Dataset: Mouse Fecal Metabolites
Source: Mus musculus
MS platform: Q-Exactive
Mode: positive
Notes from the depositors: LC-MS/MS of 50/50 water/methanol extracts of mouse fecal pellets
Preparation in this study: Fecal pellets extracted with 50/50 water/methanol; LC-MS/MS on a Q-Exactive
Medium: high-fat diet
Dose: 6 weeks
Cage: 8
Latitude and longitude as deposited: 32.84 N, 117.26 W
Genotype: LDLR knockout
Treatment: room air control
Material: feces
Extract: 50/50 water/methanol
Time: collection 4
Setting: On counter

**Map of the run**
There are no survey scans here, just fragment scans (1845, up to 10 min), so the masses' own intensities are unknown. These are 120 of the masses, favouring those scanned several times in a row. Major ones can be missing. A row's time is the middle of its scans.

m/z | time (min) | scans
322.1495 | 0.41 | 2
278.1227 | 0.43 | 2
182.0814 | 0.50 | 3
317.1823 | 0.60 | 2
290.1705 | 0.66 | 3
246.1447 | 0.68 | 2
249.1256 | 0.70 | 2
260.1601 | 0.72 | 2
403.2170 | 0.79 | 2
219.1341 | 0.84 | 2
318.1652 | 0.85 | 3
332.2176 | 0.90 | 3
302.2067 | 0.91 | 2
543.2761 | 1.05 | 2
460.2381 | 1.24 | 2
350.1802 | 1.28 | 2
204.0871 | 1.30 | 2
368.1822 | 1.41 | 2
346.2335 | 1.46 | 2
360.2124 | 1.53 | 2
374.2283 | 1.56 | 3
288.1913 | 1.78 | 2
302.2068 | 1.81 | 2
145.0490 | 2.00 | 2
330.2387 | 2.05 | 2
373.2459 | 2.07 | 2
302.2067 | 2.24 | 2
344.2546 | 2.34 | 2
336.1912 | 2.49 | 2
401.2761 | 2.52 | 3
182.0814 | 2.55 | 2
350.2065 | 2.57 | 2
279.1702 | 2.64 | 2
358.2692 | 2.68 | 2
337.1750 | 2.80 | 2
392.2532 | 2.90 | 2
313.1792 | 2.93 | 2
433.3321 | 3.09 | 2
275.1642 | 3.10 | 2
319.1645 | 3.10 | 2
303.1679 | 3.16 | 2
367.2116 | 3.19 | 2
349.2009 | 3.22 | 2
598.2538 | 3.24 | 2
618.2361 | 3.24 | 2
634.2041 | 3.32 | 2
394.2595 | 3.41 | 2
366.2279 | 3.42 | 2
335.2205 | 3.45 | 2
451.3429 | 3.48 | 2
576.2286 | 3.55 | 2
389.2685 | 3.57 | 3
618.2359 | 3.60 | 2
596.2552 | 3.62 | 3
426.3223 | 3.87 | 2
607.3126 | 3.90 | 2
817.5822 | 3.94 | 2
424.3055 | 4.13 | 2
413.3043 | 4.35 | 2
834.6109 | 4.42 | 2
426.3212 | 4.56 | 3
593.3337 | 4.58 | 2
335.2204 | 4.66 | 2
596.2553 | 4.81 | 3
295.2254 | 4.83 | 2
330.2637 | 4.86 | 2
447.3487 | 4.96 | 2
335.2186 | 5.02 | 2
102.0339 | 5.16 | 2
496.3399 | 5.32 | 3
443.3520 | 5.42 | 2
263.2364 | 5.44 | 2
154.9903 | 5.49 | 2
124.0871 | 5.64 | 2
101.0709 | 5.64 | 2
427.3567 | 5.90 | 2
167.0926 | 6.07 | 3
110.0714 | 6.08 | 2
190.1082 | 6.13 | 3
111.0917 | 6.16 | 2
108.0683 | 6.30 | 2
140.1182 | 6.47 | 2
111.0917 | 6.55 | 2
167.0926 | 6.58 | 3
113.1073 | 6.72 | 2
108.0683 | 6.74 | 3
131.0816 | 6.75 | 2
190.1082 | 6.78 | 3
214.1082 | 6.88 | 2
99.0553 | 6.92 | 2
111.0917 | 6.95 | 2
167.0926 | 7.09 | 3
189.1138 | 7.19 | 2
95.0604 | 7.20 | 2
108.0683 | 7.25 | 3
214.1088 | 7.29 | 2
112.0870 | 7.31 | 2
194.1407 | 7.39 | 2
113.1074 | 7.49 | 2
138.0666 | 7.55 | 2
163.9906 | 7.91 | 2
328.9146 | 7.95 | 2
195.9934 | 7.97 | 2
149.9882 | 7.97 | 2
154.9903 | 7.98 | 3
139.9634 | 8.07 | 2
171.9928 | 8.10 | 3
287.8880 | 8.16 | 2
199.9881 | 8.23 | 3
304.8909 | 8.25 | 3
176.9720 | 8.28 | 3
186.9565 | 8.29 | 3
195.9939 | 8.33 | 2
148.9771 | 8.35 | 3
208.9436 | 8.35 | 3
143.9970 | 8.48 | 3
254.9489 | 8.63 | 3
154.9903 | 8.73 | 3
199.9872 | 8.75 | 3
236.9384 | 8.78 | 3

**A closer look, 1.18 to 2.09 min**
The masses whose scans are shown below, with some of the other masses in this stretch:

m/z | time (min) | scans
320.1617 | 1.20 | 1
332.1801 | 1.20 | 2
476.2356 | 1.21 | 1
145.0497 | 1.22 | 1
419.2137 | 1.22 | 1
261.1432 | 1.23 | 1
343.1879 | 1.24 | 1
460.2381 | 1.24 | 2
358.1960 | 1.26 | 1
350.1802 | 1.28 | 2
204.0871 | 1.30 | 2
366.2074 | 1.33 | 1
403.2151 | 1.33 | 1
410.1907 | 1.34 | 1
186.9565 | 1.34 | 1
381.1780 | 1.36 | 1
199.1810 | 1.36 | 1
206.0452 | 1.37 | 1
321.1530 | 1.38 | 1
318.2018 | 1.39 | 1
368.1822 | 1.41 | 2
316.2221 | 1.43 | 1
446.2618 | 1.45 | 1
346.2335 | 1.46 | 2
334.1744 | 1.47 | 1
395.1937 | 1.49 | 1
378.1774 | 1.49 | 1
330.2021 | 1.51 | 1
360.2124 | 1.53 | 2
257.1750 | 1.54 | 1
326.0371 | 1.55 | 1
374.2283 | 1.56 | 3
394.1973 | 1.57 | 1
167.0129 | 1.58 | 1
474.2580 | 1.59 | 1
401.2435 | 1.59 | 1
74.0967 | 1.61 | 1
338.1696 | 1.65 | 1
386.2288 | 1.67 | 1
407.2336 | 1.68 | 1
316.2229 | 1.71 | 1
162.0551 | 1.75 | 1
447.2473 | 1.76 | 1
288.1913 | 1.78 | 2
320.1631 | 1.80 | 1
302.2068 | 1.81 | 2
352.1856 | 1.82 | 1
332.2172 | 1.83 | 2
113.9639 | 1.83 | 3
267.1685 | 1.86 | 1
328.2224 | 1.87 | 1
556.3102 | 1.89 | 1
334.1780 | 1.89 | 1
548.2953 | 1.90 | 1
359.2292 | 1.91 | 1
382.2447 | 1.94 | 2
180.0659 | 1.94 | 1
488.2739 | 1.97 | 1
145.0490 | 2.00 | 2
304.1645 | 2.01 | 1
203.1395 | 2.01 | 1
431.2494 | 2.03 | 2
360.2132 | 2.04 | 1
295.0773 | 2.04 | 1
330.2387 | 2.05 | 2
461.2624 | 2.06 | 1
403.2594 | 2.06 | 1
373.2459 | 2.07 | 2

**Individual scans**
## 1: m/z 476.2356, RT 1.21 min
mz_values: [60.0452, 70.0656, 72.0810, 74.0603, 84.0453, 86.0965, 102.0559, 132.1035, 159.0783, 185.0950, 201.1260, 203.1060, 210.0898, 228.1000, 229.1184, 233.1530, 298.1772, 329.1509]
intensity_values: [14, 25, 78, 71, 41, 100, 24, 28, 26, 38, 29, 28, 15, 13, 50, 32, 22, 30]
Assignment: Best ion formula, uncertain: C19H34N5O9+. This scan alone may not settle the call. (p = 0.74).
Peak assignments: 60.0452: C2H6NO+; 70.0656: C4H8N+; 72.0810: C4H10N+; 74.0603: C3H8NO+; 84.0453: C4H6NO+; 86.0965: C5H12N+; 102.0559: C4H8NO2+; 159.0783: C9H9N3+•; 203.1060: C13H15O2+; 229.1184: C10H17N2O4+; 233.1530: C15H21O2+; 298.1772: C14H24N3O4+ (C5H10N2O5 lost); 329.1509: C18H21N2O4+

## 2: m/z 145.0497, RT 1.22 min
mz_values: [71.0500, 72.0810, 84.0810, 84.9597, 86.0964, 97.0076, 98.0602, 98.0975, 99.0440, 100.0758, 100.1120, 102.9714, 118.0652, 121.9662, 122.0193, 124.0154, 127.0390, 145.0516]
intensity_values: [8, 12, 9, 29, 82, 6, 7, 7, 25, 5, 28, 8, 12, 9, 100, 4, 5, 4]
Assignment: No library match. No confident formula. Precursor loses CH2O2 to 99.0440. By mass alone: 71.0500 C4H7O+.

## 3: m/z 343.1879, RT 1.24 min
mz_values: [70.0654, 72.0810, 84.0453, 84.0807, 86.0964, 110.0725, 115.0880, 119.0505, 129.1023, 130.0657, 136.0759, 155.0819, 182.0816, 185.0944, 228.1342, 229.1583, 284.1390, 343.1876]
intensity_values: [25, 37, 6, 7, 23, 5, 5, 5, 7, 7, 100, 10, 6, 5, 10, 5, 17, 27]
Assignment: C17H23N6O2+; most likely C17H22N6O2 as [M+H]+. No structure assigned. This scan alone may not settle the call. (p = 0.84).
Structure candidates for C17H22N6O2 [M+H]+, most likely first: NC(N)=NCCCC1NC(=O)C(Cc2c[nH]c3ccccc23)NC1=O 0.40; not listed 0.60
Peak assignments: 70.0654: C4H8N+; 72.0810: C4H10N+; 84.0453: C4H6NO+; 84.0807: C5H10N+; 86.0964: C5H12N+; 129.1023: C6H13N2O+; 130.0657: C9H8N+; 136.0759: C8H10NO+; 155.0819: C7H11N2O2+ (C10H12N4 lost); 228.1342: C8H16N6O2+•; 284.1390: C16H18N3O2+ (CH5N3 lost); 343.1876: C17H23N6O2+ precursor

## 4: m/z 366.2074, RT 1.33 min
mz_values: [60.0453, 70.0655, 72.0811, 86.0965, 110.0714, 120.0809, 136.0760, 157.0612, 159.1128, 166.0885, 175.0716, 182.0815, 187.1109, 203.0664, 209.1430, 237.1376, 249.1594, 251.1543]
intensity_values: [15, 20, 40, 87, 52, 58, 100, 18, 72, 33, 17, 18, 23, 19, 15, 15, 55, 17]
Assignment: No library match. No confident formula. By mass alone: 120.0809 C8H10N+, 86.0965 C5H12N+, 72.0811 C4H10N+, 70.0655 C4H8N+, 60.0453 C2H6NO+. Commonly read as 120.0809 (phenylalanine immonium), 86.0965 (leucine or isoleucine immonium), 70.0655 (proline immonium), though other structures fit.

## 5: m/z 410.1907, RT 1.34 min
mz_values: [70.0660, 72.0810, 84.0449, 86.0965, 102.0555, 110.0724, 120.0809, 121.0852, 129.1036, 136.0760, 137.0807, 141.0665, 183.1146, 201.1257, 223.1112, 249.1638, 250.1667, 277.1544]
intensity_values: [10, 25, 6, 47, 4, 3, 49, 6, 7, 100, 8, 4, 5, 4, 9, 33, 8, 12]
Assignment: C19H28N3O7+; most likely C19H27N3O7 as [M+H]+. No structure assigned. (p = 0.96). Class: Polypeptides.
Structure candidates for C19H27N3O7 [M+H]+, most likely first: Leu-Tyr-Asp, CC(C)CC(N)C(=O)NC(Cc1ccc(O)cc1)C(=O)NC(CC(=O)O)C(=O)O 0.25; Ile-Tyr-Asp, CCC(C)C(N)C(=O)NC(Cc1ccc(O)cc1)C(=O)NC(CC(=O)O)C(=O)O 0.06; not listed 0.69
Peak assignments: 70.0660: C4H8N+; 72.0810: C4H10N+; 84.0449: C4H6NO+; 86.0965: C5H12N+; 120.0809: C8H10N+; 136.0760: C8H10NO+; 141.0665: C6H9N2O2+; 223.1112: C16H15O+; 277.1544: C15H21N2O3+ (C4H7NO4 lost)

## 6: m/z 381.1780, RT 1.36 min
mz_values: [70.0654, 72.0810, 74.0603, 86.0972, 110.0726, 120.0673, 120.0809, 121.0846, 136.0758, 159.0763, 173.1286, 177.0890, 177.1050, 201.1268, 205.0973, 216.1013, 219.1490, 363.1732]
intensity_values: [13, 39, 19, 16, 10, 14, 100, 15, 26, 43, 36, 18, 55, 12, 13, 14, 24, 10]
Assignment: Best ion formula, uncertain: C17H25N4O6+. (p = 0.53).
Peak assignments: 70.0654: C4H8N+; 72.0810: C4H10N+; 74.0603: C3H8NO+; 86.0972: C5H12N+; 120.0673: C7H8N2+•; 120.0809: C8H10N+; 136.0758: C8H10NO+; 159.0763: C6H11N2O3+; 173.1286: C8H17N2O2+; 177.0890: C9H11N3O+•; 201.1268: C14H17O+ (C3H8N4O5 lost); 205.0973: C11H13N2O2+ (C6H12N2O4 lost); 216.1013: C13H14NO2+ (C4H11N3O4 lost); 219.1490: C13H19N2O+ (C4H6N2O5 lost)

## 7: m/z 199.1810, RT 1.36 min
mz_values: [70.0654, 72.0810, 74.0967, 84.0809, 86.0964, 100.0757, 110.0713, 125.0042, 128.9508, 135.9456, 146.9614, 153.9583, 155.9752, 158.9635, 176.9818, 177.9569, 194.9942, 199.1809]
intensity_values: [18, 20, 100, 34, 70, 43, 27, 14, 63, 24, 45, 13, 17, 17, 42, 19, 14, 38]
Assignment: C11H23N2O+; most likely C11H22N2O as [M+H]+. No structure assigned.

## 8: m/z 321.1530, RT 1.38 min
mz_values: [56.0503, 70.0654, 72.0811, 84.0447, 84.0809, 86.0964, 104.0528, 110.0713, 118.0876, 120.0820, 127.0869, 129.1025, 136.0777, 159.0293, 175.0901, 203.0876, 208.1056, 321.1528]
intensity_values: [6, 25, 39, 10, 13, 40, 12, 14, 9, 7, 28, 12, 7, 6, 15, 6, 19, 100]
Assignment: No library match. No confident formula. By mass alone: 120.0820 C8H10N+, 86.0964 C5H12N+, 84.0809 C5H10N+, 84.0447 C4H6NO+, 72.0811 C4H10N+, 70.0654 C4H8N+, 56.0503 C3H6N+. Commonly read as 120.0820 (phenylalanine immonium), 86.0964 (leucine or isoleucine immonium), 84.0809 (lysine or pipecolate immonium), though other structures fit.

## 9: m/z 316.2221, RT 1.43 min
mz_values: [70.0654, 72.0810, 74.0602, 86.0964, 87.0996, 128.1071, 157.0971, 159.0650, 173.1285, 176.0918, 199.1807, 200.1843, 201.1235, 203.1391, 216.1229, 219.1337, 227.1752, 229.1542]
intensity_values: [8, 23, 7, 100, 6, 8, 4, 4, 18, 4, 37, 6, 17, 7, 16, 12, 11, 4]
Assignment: C15H30N3O4+; most likely C15H29N3O4 as [M+H]+. No structure assigned. This scan alone may not settle the call. (p = 0.81).
Peak assignments: 70.0654: C4H8N+; 72.0810: C4H10N+; 74.0602: C3H8NO+; 86.0964: C5H12N+; 128.1071: C7H14NO+ (C8H16N2O3 lost); 157.0971: C7H13N2O2+ (C8H17NO2 lost); 159.0650: C7H11O4+ (C8H19N3 lost); 173.1285: C8H17N2O2+ (C7H13NO2 lost); 199.1807: C11H23N2O+ (C4H7NO3 lost); 201.1235: C9H17N2O3+ (C6H13NO lost); 203.1391: C9H19N2O3+ (C6H11NO lost); 216.1229: C10H18NO4+ (C5H12N2 lost); 219.1337: C9H19N2O4+ (C6H11N lost); 227.1752: C12H23N2O2+ (C3H7NO2 lost)

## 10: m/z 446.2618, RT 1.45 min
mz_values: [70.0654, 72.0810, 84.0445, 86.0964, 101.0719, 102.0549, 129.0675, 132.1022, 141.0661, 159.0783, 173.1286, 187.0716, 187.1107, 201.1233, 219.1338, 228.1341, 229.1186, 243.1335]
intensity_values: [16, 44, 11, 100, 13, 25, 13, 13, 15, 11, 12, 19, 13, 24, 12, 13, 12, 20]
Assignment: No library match. No confident formula. By mass alone: 102.0549 C4H8NO2+, 101.0719 C4H9N2O+, 86.0964 C5H12N+, 84.0445 C4H6NO+, 72.0810 C4H10N+, 70.0654 C4H8N+. Commonly read as 86.0964 (leucine or isoleucine immonium), 70.0654 (proline immonium), though other structures fit.

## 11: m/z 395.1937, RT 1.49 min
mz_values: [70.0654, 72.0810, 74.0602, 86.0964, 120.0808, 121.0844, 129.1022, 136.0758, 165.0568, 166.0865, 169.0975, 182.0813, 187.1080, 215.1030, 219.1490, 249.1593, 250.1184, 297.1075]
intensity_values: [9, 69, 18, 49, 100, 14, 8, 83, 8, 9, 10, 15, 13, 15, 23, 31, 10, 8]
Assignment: C18H27N4O6+; most likely C18H26N4O6 as [M+H]+. No structure assigned. (p = 0.77).
Peak assignments: 70.0654: C4H8N+; 72.0810: C4H10N+; 74.0602: C3H8NO+; 86.0964: C5H12N+; 120.0808: C8H10N+; 129.1022: C6H13N2O+; 136.0758: C8H10NO+; 166.0865: C9H12NO2+; 169.0975: C8H13N2O2+; 182.0813: C9H12NO3+; 187.1080: C8H15N2O3+; 215.1030: C9H15N2O4+ (C9H12N2O2 lost); 219.1490: C13H19N2O+ (C5H8N2O5 lost); 249.1593: C14H21N2O2+ (C4H6N2O4 lost); 250.1184: C12H16N3O3+ (C6H11NO3 lost); 297.1075: C13H17N2O6+ (C5H10N2 lost)

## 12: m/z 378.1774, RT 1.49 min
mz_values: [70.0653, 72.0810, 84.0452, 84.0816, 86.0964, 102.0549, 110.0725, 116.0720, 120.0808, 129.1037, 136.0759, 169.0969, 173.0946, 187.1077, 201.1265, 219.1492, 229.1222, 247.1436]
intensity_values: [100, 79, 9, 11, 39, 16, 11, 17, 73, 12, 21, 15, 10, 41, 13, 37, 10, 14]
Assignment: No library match. No confident formula. By mass alone: 120.0808 C8H10N+, 102.0549 C4H8NO2+, 86.0964 C5H12N+, 84.0816 C5H10N+, 84.0452 C4H6NO+, 72.0810 C4H10N+, 70.0653 C4H8N+. Commonly read as 120.0808 (phenylalanine immonium), 86.0964 (leucine or isoleucine immonium), 70.0653 (proline immonium), though other structures fit.

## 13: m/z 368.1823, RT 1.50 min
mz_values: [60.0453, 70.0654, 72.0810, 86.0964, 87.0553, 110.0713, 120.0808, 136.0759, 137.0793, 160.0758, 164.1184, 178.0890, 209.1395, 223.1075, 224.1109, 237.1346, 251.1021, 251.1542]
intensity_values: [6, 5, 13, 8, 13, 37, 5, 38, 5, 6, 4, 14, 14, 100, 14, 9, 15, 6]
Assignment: [M+H]+ of C17H25N3O6; a weak lead is Ser-Tyr-Val, CC(C)C(NC(=O)C(Cc1ccc(O)cc1)NC(=O)C(N)CO)C(=O)O or something close to it. (p = 0.67).
Peak assignments: 60.0453: C2H6NO+; 70.0654: C4H8N+; 72.0810: C4H10N+; 86.0964: C5H12N+; 87.0553: C3H7N2O+; 110.0713: C5H8N3+; 120.0808: C8H10N+; 136.0759: C8H10NO+; 160.0758: C10H10NO+; 164.1184: C9H14N3+; 209.1395: C9H21O5+ (C8H5N3O lost); 223.1075: C11H15N2O3+ (C6H11NO3 lost); 237.1346: C10H21O6+ (C7H5N3 lost); 251.1021: C12H15N2O4+ (C5H11NO2 lost)

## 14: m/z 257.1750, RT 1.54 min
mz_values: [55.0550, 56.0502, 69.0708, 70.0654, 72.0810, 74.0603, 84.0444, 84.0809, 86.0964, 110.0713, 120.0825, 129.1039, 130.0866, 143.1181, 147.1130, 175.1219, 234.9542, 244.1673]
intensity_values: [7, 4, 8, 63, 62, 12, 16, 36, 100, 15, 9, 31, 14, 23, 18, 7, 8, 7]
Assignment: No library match. No confident formula. By mass alone: 86.0964 C5H12N+, 84.0809 C5H10N+, 72.0810 C4H10N+, 70.0654 C4H8N+, 69.0708 C5H9+, 55.0550 C4H7+. Commonly read as 86.0964 (leucine or isoleucine immonium), 84.0809 (lysine or pipecolate immonium), 70.0654 (proline immonium), though other structures fit.

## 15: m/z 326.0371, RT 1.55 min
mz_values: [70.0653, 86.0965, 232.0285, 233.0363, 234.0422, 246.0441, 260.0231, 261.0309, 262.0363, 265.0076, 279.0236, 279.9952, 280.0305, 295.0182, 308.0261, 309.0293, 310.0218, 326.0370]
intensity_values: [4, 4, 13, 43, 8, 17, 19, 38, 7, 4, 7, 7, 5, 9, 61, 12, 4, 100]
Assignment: Likely Urothion, CSc1c(C(O)CO)sc2nc3nc(N)[nH]c(=O)c3nc12 (C11H11N5O3S2, [M+H]+). (p = 0.77). Class: Pteridines and derivatives.
Structure candidates for C11H11N5O3S2 [M+H]+, most likely first: Urothion, CSc1c(C(O)CO)sc2nc3nc(N)[nH]c(=O)c3nc12 0.77; not listed 0.23
Peak assignments: 70.0653: C4H8N+; 232.0285: C9H6N5OS+ (C2H6O2S lost); 246.0441: C10H8N5OS+ (CH4O2S lost); 260.0231: C10H6N5O2S+; 261.0309: C10H7N5O2S+•; 279.0236: C10H9N5OS2+•; 279.9952: C9H6N5O2S2+ (C2H6O lost); 280.0305: C10H10N5OS2+ (CH2O2 lost); 295.0182: C10H9N5O2S2+•; 308.0261: C11H10N5O2S2+ (H2O lost); 326.0370: C11H12N5O3S2+ precursor

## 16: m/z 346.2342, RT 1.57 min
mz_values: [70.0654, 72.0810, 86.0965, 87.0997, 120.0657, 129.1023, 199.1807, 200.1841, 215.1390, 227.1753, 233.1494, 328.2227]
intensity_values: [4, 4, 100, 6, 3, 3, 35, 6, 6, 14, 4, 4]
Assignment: [M+H]+ of C16H31N3O5; a weak lead is Leu-Leu-Thr, CC(C)CC(N)C(=O)NC(CC(C)C)C(=O)NC(C(=O)O)C(C)O or something close to it. (p = 0.51). Class: Polypeptides.
Peak assignments: 70.0654: C4H8N+; 72.0810: C4H10N+; 86.0965: C5H12N+; 199.1807: C11H23N2O+ (C5H9NO4 lost); 215.1390: C10H19N2O3+ (C6H13NO2 lost); 227.1753: C12H23N2O2+ (C4H9NO3 lost); 233.1494: C10H21N2O4+ (C6H11NO lost)

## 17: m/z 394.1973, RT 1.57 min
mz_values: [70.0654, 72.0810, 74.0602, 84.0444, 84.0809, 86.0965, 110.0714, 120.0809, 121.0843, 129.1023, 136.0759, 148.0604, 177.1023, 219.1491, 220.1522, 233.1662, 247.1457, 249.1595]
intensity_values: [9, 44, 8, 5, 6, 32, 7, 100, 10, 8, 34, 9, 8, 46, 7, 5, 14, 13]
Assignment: [M+H]+ of C19H27N3O6; a weak lead is Val-Phe-Glu, CC(C)C(N)C(=O)NC(Cc1ccccc1)C(=O)NC(CCC(=O)O)C(=O)O or something close to it. (p = 0.54).
Peak assignments: 70.0654: C4H8N+; 72.0810: C4H10N+; 74.0602: C3H8NO+; 84.0444: C4H6NO+; 84.0809: C5H10N+; 86.0965: C5H12N+; 110.0714: C5H8N3+; 120.0809: C8H10N+; 129.1023: C6H13N2O+; 136.0759: C8H10NO+; 148.0604: C5H10NO4+; 177.1023: C10H13N2O+; 219.1491: C13H19N2O+ (C6H9NO5 lost); 233.1662: C14H21N2O+ (C5H7NO5 lost); 247.1457: C14H19N2O2+ (C5H9NO4 lost); 249.1595: C14H21N2O2+ (C5H7NO4 lost)

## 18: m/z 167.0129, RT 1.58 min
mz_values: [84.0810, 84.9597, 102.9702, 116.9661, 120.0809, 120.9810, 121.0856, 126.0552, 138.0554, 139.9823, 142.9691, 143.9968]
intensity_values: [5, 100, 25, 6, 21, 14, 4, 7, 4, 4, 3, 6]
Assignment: Reads as calcium adduct ion (CaC5H7N2O2+). (p = 0.86)

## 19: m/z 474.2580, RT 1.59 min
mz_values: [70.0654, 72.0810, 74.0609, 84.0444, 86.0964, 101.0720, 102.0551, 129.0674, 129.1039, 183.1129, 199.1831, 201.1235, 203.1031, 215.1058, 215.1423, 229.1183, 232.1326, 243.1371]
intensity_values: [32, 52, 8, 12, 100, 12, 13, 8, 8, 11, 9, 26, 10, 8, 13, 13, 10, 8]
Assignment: C20H36N5O8+; most likely C20H35N5O8 as [M+H]+. No structure assigned. This scan alone may not settle the call. (p = 0.79).
Peak assignments: 70.0654: C4H8N+; 72.0810: C4H10N+; 74.0609: C3H8NO+; 84.0444: C4H6NO+; 86.0964: C5H12N+; 101.0720: C4H9N2O+; 102.0551: C4H8NO2+; 183.1129: C9H15N2O2+; 201.1235: C9H17N2O3+; 203.1031: C8H15N2O4+; 215.1058: C14H15O2+; 215.1423: C15H19O+; 229.1183: C10H17N2O4+; 232.1326: C14H18NO2+; 243.1371: C16H19O2+

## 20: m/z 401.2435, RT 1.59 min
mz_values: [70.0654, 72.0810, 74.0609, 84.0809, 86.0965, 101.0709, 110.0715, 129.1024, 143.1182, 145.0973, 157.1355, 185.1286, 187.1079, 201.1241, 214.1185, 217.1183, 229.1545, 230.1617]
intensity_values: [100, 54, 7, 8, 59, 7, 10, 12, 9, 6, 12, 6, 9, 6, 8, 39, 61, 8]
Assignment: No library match. Formula candidates: C23H33N2O4+ 0.32. By mass alone: 101.0709 C4H9N2O+, 86.0965 C5H12N+, 84.0809 C5H10N+, 74.0609 C3H8NO+, 72.0810 C4H10N+, 70.0654 C4H8N+. Commonly read as 86.0965 (leucine or isoleucine immonium), 70.0654 (proline immonium), though other structures fit.

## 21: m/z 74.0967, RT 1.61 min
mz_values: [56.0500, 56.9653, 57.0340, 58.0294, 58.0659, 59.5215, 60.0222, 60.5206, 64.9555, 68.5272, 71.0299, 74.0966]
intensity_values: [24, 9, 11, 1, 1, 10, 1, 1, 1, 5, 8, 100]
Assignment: Best ion formula, uncertain: C4H12N+.

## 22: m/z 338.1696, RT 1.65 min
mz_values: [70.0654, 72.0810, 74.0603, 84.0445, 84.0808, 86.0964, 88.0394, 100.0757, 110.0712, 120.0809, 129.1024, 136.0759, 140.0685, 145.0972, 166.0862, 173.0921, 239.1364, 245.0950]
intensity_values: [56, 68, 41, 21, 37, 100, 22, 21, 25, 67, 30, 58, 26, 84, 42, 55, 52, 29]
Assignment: [M+H]+ of C16H23N3O5; a weak lead is Ala-Thr-Phe, CC(N)C(=O)NC(C(=O)NC(Cc1ccccc1)C(=O)O)C(C)O or something close to it. (p = 0.51).
Structure candidates for C16H23N3O5 [M+H]+, most likely first: Ala-Thr-Phe, CC(N)C(=O)NC(C(=O)NC(Cc1ccccc1)C(=O)O)C(C)O 0.11; Thr-Ala-Phe, CC(NC(=O)C(N)C(C)O)C(=O)NC(Cc1ccccc1)C(=O)O 0.04; not listed 0.85
Peak assignments: 70.0654: C4H8N+; 72.0810: C4H10N+; 74.0603: C3H8NO+; 84.0445: C4H6NO+; 84.0808: C5H10N+; 86.0964: C5H12N+; 88.0394: C3H6NO2+; 100.0757: C5H10NO+; 110.0712: C5H8N3+; 120.0809: C8H10N+; 129.1024: C6H13N2O+; 136.0759: C8H10NO+; 145.0972: C6H13N2O2+ (C10H11NO3 lost); 166.0862: C9H12NO2+ (C7H12N2O3 lost); 173.0921: C7H13N2O3+ (C9H11NO2 lost)

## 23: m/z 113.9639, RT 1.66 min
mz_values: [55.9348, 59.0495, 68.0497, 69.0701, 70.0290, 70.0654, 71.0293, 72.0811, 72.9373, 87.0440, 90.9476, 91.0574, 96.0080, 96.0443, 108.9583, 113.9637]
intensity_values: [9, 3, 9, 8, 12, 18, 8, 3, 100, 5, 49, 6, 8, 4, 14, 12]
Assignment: Reads as iron adduct ion (FeC2H4NO+). (p = 0.97)

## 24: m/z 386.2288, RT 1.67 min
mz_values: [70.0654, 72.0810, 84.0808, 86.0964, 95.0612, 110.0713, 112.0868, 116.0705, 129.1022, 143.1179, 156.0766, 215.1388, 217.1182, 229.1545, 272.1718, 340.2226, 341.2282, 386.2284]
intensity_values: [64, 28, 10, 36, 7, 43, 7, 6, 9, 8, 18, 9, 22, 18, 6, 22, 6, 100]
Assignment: C18H32N3O6+; most likely C18H31N3O6 as [M+H]+. No structure assigned. (p = 0.85).
Peak assignments: 70.0654: C4H8N+; 72.0810: C4H10N+; 84.0808: C5H10N+; 86.0964: C5H12N+; 95.0612: C5H7N2+; 110.0713: C5H8N3+; 112.0868: C5H10N3+; 116.0705: C5H10NO2+; 129.1022: C6H13N2O+; 143.1179: C7H15N2O+; 156.0766: C6H10N3O2+; 215.1388: C10H19N2O3+ (C8H13NO3 lost); 217.1182: C9H17N2O4+ (C9H15NO2 lost); 229.1545: C11H21N2O3+ (C7H11NO3 lost); 340.2226: C17H30N3O4+ (CH2O2 lost); 386.2284: C18H32N3O6+ precursor

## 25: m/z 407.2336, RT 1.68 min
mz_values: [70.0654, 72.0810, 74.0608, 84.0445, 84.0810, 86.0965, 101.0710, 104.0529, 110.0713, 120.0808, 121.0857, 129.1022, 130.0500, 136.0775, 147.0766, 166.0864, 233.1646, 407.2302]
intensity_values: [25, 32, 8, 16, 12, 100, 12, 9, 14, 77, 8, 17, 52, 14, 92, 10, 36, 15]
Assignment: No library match. Formula candidates: C25H31N2O3+ 0.24. By mass alone: 130.0500 C5H8NO3+, 120.0808 C8H10N+, 101.0710 C4H9N2O+, 86.0965 C5H12N+, 84.0810 C5H10N+, 84.0445 C4H6NO+, 74.0608 C3H8NO+, 72.0810 C4H10N+, 70.0654 C4H8N+. Commonly read as 120.0808 (phenylalanine immonium), 86.0965 (leucine or isoleucine immonium), 84.0445 (glutamate or glutamine fragment), though other structures fit.

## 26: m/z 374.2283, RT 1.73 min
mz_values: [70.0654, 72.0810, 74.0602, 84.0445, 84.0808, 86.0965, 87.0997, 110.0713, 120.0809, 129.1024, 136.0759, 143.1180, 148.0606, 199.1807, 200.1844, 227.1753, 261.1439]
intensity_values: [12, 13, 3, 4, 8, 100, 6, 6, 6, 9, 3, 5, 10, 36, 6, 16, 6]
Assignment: [M+H]+ of C17H31N3O6; a weak lead is Ile-Ile-Glu, CCC(C)C(N)C(=O)NC(C(=O)NC(CCC(=O)O)C(=O)O)C(C)CC or something close to it. (p = 0.51).
Structure candidates for C17H31N3O6 [M+H]+, most likely first: Ile-Ile-Glu, CCC(C)C(N)C(=O)NC(C(=O)NC(CCC(=O)O)C(=O)O)C(C)CC 0.16; Leu-Leu-Glu, CC(C)CC(N)C(=O)NC(CC(C)C)C(=O)NC(CCC(=O)O)C(=O)O 0.10; Ile-Leu-Glu, CCC(C)C(N)C(=O)NC(CC(C)C)C(=O)NC(CCC(=O)O)C(=O)O 0.07; Leu-Ile-Glu, CCC(C)C(NC(=O)C(N)CC(C)C)C(=O)NC(CCC(=O)O)C(=O)O 0.05; not listed 0.62
Peak assignments: 70.0654: C4H8N+; 72.0810: C4H10N+; 84.0445: C4H6NO+; 84.0808: C5H10N+; 86.0965: C5H12N+; 110.0713: C5H8N3+; 120.0809: C8H10N+; 129.1024: C6H13N2O+; 143.1180: C7H15N2O+; 148.0606: C5H10NO4+; 199.1807: C11H23N2O+ (C6H9NO5 lost); 227.1753: C12H23N2O2+ (C5H9NO4 lost); 261.1439: C11H21N2O5+ (C6H11NO lost)

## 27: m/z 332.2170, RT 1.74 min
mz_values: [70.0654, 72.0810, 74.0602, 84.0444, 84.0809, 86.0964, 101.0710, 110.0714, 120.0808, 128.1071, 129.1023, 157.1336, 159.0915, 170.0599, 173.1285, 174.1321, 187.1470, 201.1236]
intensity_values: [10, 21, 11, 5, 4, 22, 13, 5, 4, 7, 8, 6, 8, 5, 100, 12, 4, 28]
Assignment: C15H30N3O5+; most likely C15H29N3O5 as [M+H]+. No structure assigned. (p = 0.95).
Structure candidates for C15H29N3O5 [M+H]+, most likely first: Thr-Val-Leu, CC(C)CC(NC(=O)C(NC(=O)C(N)C(C)O)C(C)C)C(=O)O 0.20; Thr-Val-Ile, CCC(C)C(NC(=O)C(NC(=O)C(N)C(C)O)C(C)C)C(=O)O 0.14; not listed 0.66
Peak assignments: 70.0654: C4H8N+; 72.0810: C4H10N+; 74.0602: C3H8NO+; 84.0444: C4H6NO+; 84.0809: C5H10N+; 86.0964: C5H12N+; 101.0710: C4H9N2O+; 110.0714: C5H8N3+; 120.0808: C8H10N+; 128.1071: C7H14NO+; 129.1023: C6H13N2O+; 157.1336: C8H17N2O+ (C7H13NO4 lost); 159.0915: C10H11N2+; 170.0599: C11H8NO+; 173.1285: C8H17N2O2+ (C7H13NO3 lost); 187.1470: C14H19+; 201.1236: C9H17N2O3+ (C6H13NO2 lost)

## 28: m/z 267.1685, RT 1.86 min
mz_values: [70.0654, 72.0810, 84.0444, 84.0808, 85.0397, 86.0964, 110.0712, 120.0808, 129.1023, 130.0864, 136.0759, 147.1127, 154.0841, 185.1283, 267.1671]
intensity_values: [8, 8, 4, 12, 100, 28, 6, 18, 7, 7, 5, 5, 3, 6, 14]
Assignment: C12H24N2NaO3+; most likely C12H24N2O3 as [M+Na]+. No structure assigned. (p = 0.86). Class: Carboxylic acids and derivatives. This scan alone may not settle the call.
Structure candidates for C12H24N2O3 [M+Na]+, most likely first: Isoleucylisoleucine, CCC(C)C(N)C(=O)NC(C(=O)O)C(C)CC 0.05; H-Ile-Leu-OH, CCC(C)C(N)C(=O)NC(CC(C)C)C(=O)O 0.03; Leucylleucine, CC(C)CC(N)C(=O)NC(CC(C)C)C(=O)O 0.03; not listed 0.89
Peak assignments: 70.0654: C4H8N+ (C8H16NNaO3 lost); 72.0810: C4H10N+ (C8H14NNaO3 lost); 84.0444: C4H6NO+ (C8H18NNaO2 lost); 84.0808: C5H10N+ (C7H14NNaO3 lost); 85.0397: C3H5N2O+ (C9H19NaO2 lost); 86.0964: C5H12N+ (C7H12NNaO3 lost); 120.0808: C8H10N+; 129.1023: C6H13N2O+ (C6H11NaO2 lost); 130.0864: C6H12NO2+ (C6H12NNaO lost); 136.0759: C8H10NO+; 147.1127: C6H15N2O2+ (C6H9NaO lost); 185.1283: C9H17N2O2+ (C3H7NaO lost); 267.1671: C12H24N2NaO3+ precursor

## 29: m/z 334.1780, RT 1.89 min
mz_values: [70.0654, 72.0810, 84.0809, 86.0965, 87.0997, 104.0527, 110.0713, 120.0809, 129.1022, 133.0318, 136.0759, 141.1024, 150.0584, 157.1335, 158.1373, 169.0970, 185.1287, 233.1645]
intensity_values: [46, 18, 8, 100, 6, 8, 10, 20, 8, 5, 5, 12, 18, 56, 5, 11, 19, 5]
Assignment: Best ion formula, uncertain: C17H24N3O4+. (p = 0.64).
Peak assignments: 70.0654: C4H8N+; 72.0810: C4H10N+; 84.0809: C5H10N+; 86.0965: C5H12N+; 110.0713: C5H8N3+; 120.0809: C8H10N+; 129.1022: C6H13N2O+; 136.0759: C8H10NO+ (C9H14N2O3 lost); 141.1024: C7H13N2O+ (C10H11NO3 lost); 157.1335: C8H17N2O+ (C9H7NO3 lost); 169.0970: C8H13N2O2+ (C9H11NO2 lost); 185.1287: C9H17N2O2+ (C8H7NO2 lost); 233.1645: C14H21N2O+ (C3H3NO3 lost)

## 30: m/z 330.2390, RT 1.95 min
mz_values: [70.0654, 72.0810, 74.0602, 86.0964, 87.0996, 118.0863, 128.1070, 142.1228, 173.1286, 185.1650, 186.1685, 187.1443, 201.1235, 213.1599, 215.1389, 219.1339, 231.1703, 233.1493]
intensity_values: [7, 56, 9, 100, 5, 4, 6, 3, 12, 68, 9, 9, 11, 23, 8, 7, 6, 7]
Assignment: C16H32N3O4+; most likely C16H31N3O4 as [M+H]+. No structure assigned. (p = 0.97).
Structure candidates for C16H31N3O4 [M+H]+, most likely first: Leu-Val-Val, CC(C)CC(N)C(=O)NC(C(=O)NC(C(=O)O)C(C)C)C(C)C 0.11; Ile-Val-Val, CCC(C)C(N)C(=O)NC(C(=O)NC(C(=O)O)C(C)C)C(C)C 0.05; Val-Ile-Val, CCC(C)C(NC(=O)C(N)C(C)C)C(=O)NC(C(=O)O)C(C)C 0.05; Val-Leu-Val, CC(C)CC(NC(=O)C(N)C(C)C)C(=O)NC(C(=O)O)C(C)C 0.03; not listed 0.76
Peak assignments: 70.0654: C4H8N+; 72.0810: C4H10N+; 74.0602: C3H8NO+; 86.0964: C5H12N+; 128.1070: C7H14NO+; 173.1286: C8H17N2O2+ (C8H15NO2 lost); 185.1650: C10H21N2O+ (C6H11NO3 lost); 187.1443: C9H19N2O2+ (C7H13NO2 lost); 201.1235: C9H17N2O3+ (C7H15NO lost); 213.1599: C11H21N2O2+ (C5H11NO2 lost); 215.1389: C10H19N2O3+ (C6H13NO lost); 219.1339: C9H19N2O4+ (C7H13N lost); 231.1703: C11H23N2O3+ (C5H9NO lost); 233.1493: C10H21N2O4+ (C6H11N lost)

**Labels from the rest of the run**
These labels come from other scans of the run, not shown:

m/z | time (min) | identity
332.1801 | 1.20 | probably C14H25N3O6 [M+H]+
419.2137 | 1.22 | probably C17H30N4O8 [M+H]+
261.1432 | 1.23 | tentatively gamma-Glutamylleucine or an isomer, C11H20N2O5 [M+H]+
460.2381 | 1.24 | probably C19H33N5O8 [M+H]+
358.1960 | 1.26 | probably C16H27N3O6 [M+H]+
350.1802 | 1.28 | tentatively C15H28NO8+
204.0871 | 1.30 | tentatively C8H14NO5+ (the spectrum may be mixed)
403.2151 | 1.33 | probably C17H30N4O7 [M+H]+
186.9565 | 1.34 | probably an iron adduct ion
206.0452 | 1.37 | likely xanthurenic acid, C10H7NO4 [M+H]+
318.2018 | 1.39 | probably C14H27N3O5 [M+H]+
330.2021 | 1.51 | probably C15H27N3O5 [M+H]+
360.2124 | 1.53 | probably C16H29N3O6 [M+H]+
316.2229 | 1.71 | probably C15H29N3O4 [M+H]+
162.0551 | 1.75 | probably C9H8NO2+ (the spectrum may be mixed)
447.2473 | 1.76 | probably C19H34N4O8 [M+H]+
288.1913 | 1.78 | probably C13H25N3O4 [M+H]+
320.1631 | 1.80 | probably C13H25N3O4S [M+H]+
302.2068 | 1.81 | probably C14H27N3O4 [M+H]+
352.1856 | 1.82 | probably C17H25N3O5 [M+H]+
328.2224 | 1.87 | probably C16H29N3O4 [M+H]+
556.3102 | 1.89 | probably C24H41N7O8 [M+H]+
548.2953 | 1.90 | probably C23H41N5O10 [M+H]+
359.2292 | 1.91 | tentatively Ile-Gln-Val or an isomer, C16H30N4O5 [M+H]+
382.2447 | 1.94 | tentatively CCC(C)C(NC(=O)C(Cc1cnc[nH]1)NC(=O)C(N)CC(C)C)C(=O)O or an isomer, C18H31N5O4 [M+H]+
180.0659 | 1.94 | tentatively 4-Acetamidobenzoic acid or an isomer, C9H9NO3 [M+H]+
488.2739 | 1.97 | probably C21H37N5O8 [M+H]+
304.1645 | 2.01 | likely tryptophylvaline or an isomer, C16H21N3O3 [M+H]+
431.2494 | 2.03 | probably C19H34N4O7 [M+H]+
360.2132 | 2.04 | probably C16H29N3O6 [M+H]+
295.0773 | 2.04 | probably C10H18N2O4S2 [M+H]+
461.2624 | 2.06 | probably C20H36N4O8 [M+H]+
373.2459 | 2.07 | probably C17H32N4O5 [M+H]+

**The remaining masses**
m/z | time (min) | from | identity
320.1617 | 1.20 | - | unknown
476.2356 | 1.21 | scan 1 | tentatively C19H34N5O9+
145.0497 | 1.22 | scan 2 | unknown
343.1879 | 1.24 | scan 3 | probably C17H22N6O2 [M+H]+
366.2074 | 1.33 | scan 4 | unknown
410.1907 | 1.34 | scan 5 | probably C19H27N3O7 [M+H]+
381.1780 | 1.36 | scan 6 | tentatively C17H25N4O6+
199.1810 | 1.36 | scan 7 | probably C11H22N2O [M+H]+
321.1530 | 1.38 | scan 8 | unknown
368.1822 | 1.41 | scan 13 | tentatively Ser-Tyr-Val or an isomer, C17H25N3O6 [M+H]+
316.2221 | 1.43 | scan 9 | probably C15H29N3O4 [M+H]+
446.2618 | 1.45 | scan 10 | unknown
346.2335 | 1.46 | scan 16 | tentatively Leu-Leu-Thr or an isomer, C16H31N3O5 [M+H]+
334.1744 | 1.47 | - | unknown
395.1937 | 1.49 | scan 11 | probably C18H26N4O6 [M+H]+
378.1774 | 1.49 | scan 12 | unknown
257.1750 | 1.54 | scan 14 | unknown
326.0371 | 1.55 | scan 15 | likely Urothion, C11H11N5O3S2 [M+H]+
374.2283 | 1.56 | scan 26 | tentatively Ile-Ile-Glu or an isomer, C17H31N3O6 [M+H]+
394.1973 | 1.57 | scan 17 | tentatively Val-Phe-Glu or an isomer, C19H27N3O6 [M+H]+
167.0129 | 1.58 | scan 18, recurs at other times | probably a calcium adduct ion (perhaps background, or a peak's tail)
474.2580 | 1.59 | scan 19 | probably C20H35N5O8 [M+H]+
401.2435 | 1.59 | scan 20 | unknown
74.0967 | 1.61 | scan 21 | tentatively C4H12N+
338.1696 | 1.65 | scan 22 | tentatively Ala-Thr-Phe or an isomer, C16H23N3O5 [M+H]+
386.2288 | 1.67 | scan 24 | probably C18H31N3O6 [M+H]+
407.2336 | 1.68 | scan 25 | unknown
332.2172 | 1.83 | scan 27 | probably C15H29N3O5 [M+H]+
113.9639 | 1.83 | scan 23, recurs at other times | probably an iron adduct ion (perhaps background, or a peak's tail)
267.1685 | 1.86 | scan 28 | probably C12H24N2O3 [M+Na]+
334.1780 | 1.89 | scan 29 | tentatively C17H24N3O4+
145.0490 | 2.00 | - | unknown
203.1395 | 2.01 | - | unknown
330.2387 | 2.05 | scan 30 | probably C16H31N3O4 [M+H]+
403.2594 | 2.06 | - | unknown